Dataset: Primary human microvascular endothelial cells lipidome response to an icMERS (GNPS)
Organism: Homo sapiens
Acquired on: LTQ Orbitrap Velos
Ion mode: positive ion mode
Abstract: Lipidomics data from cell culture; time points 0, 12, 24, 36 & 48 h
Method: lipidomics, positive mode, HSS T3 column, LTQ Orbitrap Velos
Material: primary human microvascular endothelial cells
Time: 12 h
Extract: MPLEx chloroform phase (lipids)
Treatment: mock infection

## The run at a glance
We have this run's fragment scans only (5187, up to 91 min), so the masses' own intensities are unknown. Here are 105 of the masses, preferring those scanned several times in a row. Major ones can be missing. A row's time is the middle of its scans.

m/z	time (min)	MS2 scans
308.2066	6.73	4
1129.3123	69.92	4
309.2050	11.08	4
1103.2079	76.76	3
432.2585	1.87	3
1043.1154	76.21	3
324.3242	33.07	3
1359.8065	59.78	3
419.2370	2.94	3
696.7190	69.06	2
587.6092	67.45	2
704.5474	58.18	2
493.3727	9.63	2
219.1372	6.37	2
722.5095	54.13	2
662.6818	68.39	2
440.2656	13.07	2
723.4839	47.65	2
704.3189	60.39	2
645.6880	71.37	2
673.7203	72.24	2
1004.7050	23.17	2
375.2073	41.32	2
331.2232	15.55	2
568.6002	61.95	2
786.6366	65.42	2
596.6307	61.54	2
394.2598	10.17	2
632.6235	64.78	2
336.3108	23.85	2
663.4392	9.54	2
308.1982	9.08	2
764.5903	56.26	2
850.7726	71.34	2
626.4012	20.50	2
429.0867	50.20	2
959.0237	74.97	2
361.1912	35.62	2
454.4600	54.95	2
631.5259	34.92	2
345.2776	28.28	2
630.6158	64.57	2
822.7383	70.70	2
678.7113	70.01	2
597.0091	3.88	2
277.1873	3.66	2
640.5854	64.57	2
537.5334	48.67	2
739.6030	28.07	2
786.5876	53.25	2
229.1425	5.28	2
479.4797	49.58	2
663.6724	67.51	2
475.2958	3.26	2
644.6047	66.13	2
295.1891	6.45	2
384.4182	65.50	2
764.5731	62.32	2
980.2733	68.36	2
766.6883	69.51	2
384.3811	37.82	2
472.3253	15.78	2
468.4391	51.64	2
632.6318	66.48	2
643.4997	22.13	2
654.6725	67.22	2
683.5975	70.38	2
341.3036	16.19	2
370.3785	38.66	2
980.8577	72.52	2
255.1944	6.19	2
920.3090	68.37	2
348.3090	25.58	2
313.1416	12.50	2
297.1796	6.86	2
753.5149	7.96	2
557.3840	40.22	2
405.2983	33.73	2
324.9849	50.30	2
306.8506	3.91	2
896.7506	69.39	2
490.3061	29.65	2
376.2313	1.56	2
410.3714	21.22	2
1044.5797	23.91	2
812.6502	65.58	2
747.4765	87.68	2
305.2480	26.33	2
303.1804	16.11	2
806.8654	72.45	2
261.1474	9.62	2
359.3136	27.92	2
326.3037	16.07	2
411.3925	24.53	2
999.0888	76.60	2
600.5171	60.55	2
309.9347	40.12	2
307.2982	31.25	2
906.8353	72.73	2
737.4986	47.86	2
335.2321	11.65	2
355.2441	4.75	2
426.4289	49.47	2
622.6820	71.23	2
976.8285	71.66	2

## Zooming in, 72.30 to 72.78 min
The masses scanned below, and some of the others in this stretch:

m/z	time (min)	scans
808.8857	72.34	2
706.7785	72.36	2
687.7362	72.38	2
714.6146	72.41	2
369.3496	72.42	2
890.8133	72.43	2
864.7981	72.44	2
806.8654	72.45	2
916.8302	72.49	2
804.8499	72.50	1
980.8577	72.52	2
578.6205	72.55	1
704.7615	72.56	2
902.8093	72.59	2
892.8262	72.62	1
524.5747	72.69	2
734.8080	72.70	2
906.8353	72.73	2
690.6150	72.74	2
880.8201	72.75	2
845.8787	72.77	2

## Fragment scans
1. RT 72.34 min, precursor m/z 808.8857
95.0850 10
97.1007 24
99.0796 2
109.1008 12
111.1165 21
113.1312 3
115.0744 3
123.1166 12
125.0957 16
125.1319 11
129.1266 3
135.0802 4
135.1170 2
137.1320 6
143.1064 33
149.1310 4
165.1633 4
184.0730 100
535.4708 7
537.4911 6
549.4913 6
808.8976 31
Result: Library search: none. No confident formula. Fragments with one fitting formula: 143.1064 C8H15O2+, 137.1320 C10H17+, 125.1319 C9H17+, 125.0957 C8H13O+, 123.1166 C9H15+, 111.1165 C8H15+, 109.1008 C8H13+, 97.1007 C7H13+, 95.0850 C7H11+.

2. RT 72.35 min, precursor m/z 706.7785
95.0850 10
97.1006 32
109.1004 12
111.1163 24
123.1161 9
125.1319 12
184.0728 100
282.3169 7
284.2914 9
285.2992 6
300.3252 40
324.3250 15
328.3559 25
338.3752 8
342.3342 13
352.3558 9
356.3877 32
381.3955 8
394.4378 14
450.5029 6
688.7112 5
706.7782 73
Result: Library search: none. No confident formula. Fragments with one fitting formula: 125.1319 C9H17+, 123.1161 C9H15+, 111.1163 C8H15+, 109.1004 C8H13+, 97.1006 C7H13+, 95.0850 C7H11+.

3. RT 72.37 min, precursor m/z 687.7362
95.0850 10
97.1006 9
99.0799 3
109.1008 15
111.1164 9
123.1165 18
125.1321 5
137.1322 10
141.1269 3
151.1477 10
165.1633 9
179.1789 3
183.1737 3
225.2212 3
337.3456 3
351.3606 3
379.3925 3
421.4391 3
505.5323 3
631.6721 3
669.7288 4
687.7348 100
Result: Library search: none. Formula candidates: C48H95O+, score 0.75. If right, neutral C48H94O, [M+H]+. Under C48H95O+: assigned ions: 631.6721 C44H87O+, 505.5323 C35H69O+, 421.4391 C29H57O+, 379.3925 C26H51O+, 351.3606 C24H47O+, 337.3456 C23H45O+, 225.2212 C15H29O+, 183.1737 C12H23O+, 179.1789 C13H23+, 165.1633 C12H21+, 151.1477 C11H19+, 141.1269 C9H17O+, 137.1322 C10H17+, 125.1321 C9H17+, 123.1165 C9H15+, 111.1164 C8H15+, 109.1008 C8H13+, 99.0799 C6H11O+, 97.1006 C7H13+, 95.0850 C7H11+. Precursor loses H2O to 669.7288, C4H8 to 631.6721.

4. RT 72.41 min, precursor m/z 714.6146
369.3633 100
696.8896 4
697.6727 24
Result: Best ion formula, uncertain: C49H80NO2+. A better scan would help confirm this.

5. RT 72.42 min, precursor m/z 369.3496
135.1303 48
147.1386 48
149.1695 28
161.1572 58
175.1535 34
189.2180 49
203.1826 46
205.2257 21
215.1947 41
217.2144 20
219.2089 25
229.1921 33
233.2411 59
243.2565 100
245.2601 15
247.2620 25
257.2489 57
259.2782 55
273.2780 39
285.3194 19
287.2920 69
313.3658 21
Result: Ion formula C27H45+; adduct and structure open. A better scan would help confirm this. Some main peaks are unassigned, so the spectrum may be mixed.

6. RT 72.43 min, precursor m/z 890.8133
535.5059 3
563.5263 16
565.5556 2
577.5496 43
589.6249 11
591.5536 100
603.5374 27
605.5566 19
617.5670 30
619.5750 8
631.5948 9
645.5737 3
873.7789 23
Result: Best ion formula, uncertain: C56H108NO6+. A better scan would help confirm this. (p = 0.82).
Assigned peaks: 589.6249: C41H81O+ | 617.5670: C37H77O6+

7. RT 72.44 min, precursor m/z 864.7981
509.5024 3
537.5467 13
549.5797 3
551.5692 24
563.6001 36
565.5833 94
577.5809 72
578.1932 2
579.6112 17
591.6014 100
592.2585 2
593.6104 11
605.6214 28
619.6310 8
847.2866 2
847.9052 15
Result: Ion formula C54H106NO6+; adduct and structure open. A better scan would help confirm this.

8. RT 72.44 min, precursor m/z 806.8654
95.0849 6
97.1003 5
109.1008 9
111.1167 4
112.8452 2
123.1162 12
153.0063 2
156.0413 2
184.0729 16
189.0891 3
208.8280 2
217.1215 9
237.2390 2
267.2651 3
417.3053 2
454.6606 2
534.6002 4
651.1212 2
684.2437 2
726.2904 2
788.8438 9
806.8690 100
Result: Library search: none. No confident formula. Fragments with one fitting formula: 123.1162 C9H15+, 111.1167 C8H15+, 109.1008 C8H13+, 97.1003 C7H13+, 95.0849 C7H11+.

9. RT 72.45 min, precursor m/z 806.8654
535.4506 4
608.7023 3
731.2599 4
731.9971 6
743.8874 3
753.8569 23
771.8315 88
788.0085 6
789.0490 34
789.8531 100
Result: Best ion formula, uncertain: C54H112NO2+.

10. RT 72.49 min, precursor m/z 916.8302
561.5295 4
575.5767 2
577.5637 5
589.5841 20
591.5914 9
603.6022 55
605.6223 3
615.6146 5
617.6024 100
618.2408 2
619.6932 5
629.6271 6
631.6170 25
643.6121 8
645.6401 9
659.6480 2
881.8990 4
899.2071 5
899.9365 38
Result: Ion formula C58H110NO6+; adduct and structure open. A better scan would help confirm this.

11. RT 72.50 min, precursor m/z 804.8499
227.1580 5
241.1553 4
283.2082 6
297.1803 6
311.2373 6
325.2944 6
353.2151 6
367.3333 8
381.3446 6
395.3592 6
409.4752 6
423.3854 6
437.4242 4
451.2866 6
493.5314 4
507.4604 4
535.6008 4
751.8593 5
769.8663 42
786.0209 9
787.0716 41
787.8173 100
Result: Best ion formula, uncertain: C54H110NO2+. A better scan would help confirm this.

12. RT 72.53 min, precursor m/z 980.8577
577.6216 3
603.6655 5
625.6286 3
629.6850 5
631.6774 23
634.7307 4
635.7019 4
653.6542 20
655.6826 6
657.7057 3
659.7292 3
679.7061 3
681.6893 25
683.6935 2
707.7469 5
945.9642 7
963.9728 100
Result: Best ion formula, uncertain: C63H114NO6+. Some main peaks are unassigned, so the spectrum may be mixed.

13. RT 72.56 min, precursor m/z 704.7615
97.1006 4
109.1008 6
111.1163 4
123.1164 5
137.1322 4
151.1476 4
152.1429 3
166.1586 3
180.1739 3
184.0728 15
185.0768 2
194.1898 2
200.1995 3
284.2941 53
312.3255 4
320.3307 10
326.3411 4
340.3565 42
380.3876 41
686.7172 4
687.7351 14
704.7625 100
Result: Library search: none. Formula candidates: C48H98NO+, score 0.85. Under C48H98NO+: peaks explained: 687.7351 C48H95O+, 380.3876 C25H50NO+, 340.3565 C22H46NO+, 326.3411 C21H44NO+, 320.3307 C22H42N+, 312.3255 C20H42NO+, 284.2941 C18H38NO+, 200.1995 C12H26NO+, 194.1898 C13H24N+, 180.1739 C12H22N+, 166.1586 C11H20N+, 152.1429 C10H18N+, 151.1476 C11H19+, 137.1322 C10H17+, 123.1164 C9H15+, 111.1163 C8H15+, 109.1008 C8H13+, 97.1006 C7H13+. Precursor loses NH3 to 687.7351.

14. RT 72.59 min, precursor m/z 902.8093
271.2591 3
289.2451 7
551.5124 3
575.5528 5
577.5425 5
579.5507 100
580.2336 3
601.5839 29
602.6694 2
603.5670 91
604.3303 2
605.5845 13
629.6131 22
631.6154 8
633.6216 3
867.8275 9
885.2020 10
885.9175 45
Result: Ion formula C57H108NO6+; adduct and structure open. A better scan would help confirm this.

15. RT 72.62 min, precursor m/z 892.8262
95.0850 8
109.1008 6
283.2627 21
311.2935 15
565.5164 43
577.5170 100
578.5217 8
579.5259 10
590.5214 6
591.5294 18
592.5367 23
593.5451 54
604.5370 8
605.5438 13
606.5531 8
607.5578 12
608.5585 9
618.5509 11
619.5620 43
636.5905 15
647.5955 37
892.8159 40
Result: Lipid: TG 53:1 (C56H106O6, [M+NH4]+).
Assigned peaks: 95.0850: C7H11+ | 109.1008: C8H13+ | 283.2627: C18H35O2+ | 311.2935: C20H39O2+ | 565.5164: C36H69O4+ | 577.5170: C37H69O4+ | 608.5585: C38H74NO4+ | 619.5620: C40H75O4+ | 636.5905: C40H78NO4+ | 647.5955: C42H79O4+

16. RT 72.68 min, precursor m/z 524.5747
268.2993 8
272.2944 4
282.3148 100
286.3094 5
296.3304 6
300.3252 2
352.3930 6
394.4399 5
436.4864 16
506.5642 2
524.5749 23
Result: Likely formula C35H74NO ([M]+, ion C35H74NO+). (p = 0.76). Class: Organonitrogen compounds.
Assigned peaks: 268.2993: C18H38N+ | 282.3148: C19H40N+ | 286.3094: C18H40NO+ | 296.3304: C20H42N+ | 352.3930: C24H50N+ (C11H24O lost) | 394.4399: C27H56N+ (C8H18O lost) | 436.4864: C30H62N+ (C5H12O lost) | 524.5749: C35H74NO+ precursor

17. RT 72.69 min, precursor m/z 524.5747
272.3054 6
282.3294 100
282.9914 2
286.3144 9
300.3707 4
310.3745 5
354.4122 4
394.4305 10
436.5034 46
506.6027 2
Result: Ion formula C35H74NO+; adduct and structure open. A better scan would help confirm this.

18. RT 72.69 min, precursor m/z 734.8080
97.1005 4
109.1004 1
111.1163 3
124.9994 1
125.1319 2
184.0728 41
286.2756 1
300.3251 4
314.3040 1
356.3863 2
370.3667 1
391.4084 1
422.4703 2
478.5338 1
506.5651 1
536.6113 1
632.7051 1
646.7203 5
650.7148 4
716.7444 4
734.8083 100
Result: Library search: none. No confident formula. Fragments with one fitting formula: 111.1163 C8H15+, 97.1005 C7H13+.

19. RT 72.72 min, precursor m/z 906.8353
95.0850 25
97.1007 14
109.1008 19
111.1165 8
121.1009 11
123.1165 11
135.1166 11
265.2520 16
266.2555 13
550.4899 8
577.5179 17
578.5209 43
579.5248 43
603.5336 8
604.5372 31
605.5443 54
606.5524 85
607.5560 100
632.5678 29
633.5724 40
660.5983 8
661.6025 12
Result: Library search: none. No confident formula. Fragments with one fitting formula: 135.1166 C10H15+, 123.1165 C9H15+, 121.1009 C9H13+, 111.1165 C8H15+, 109.1008 C8H13+, 97.1007 C7H13+, 95.0850 C7H11+.

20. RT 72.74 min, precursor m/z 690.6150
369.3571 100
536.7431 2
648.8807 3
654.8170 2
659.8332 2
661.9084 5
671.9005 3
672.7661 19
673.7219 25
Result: Best ion formula, uncertain: C47H80NO2+. (p = 0.75)

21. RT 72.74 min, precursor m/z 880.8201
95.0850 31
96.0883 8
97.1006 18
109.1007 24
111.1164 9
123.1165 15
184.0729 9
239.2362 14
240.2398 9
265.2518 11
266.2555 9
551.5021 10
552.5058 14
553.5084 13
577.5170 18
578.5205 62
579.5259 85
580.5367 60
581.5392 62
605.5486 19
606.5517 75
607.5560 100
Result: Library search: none. No confident formula. Fragments with one fitting formula: 123.1165 C9H15+, 111.1164 C8H15+, 109.1007 C8H13+, 97.1006 C7H13+, 95.0850 C7H11+.

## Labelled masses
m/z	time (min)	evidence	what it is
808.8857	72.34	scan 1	unassigned
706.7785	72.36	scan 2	unassigned
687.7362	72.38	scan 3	unassigned
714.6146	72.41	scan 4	tentatively C49H80NO2+
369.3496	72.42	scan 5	probably C27H45+ (the spectrum may be mixed)
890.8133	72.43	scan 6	tentatively C56H108NO6+
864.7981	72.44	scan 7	probably C54H106NO6+
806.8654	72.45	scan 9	tentatively C54H112NO2+
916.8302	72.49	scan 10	probably C58H110NO6+
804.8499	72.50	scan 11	tentatively C54H110NO2+
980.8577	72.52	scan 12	tentatively C63H114NO6+ (the spectrum may be mixed)
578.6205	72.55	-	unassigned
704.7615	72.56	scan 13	unassigned
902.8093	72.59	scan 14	probably C57H108NO6+
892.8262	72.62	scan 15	TG 53:1, C56H106O6 [M+NH4]+
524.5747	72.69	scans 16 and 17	probably C35H74NO [M]+
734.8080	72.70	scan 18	unassigned
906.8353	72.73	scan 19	unassigned
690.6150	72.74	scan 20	tentatively C47H80NO2+
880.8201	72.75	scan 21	unassigned
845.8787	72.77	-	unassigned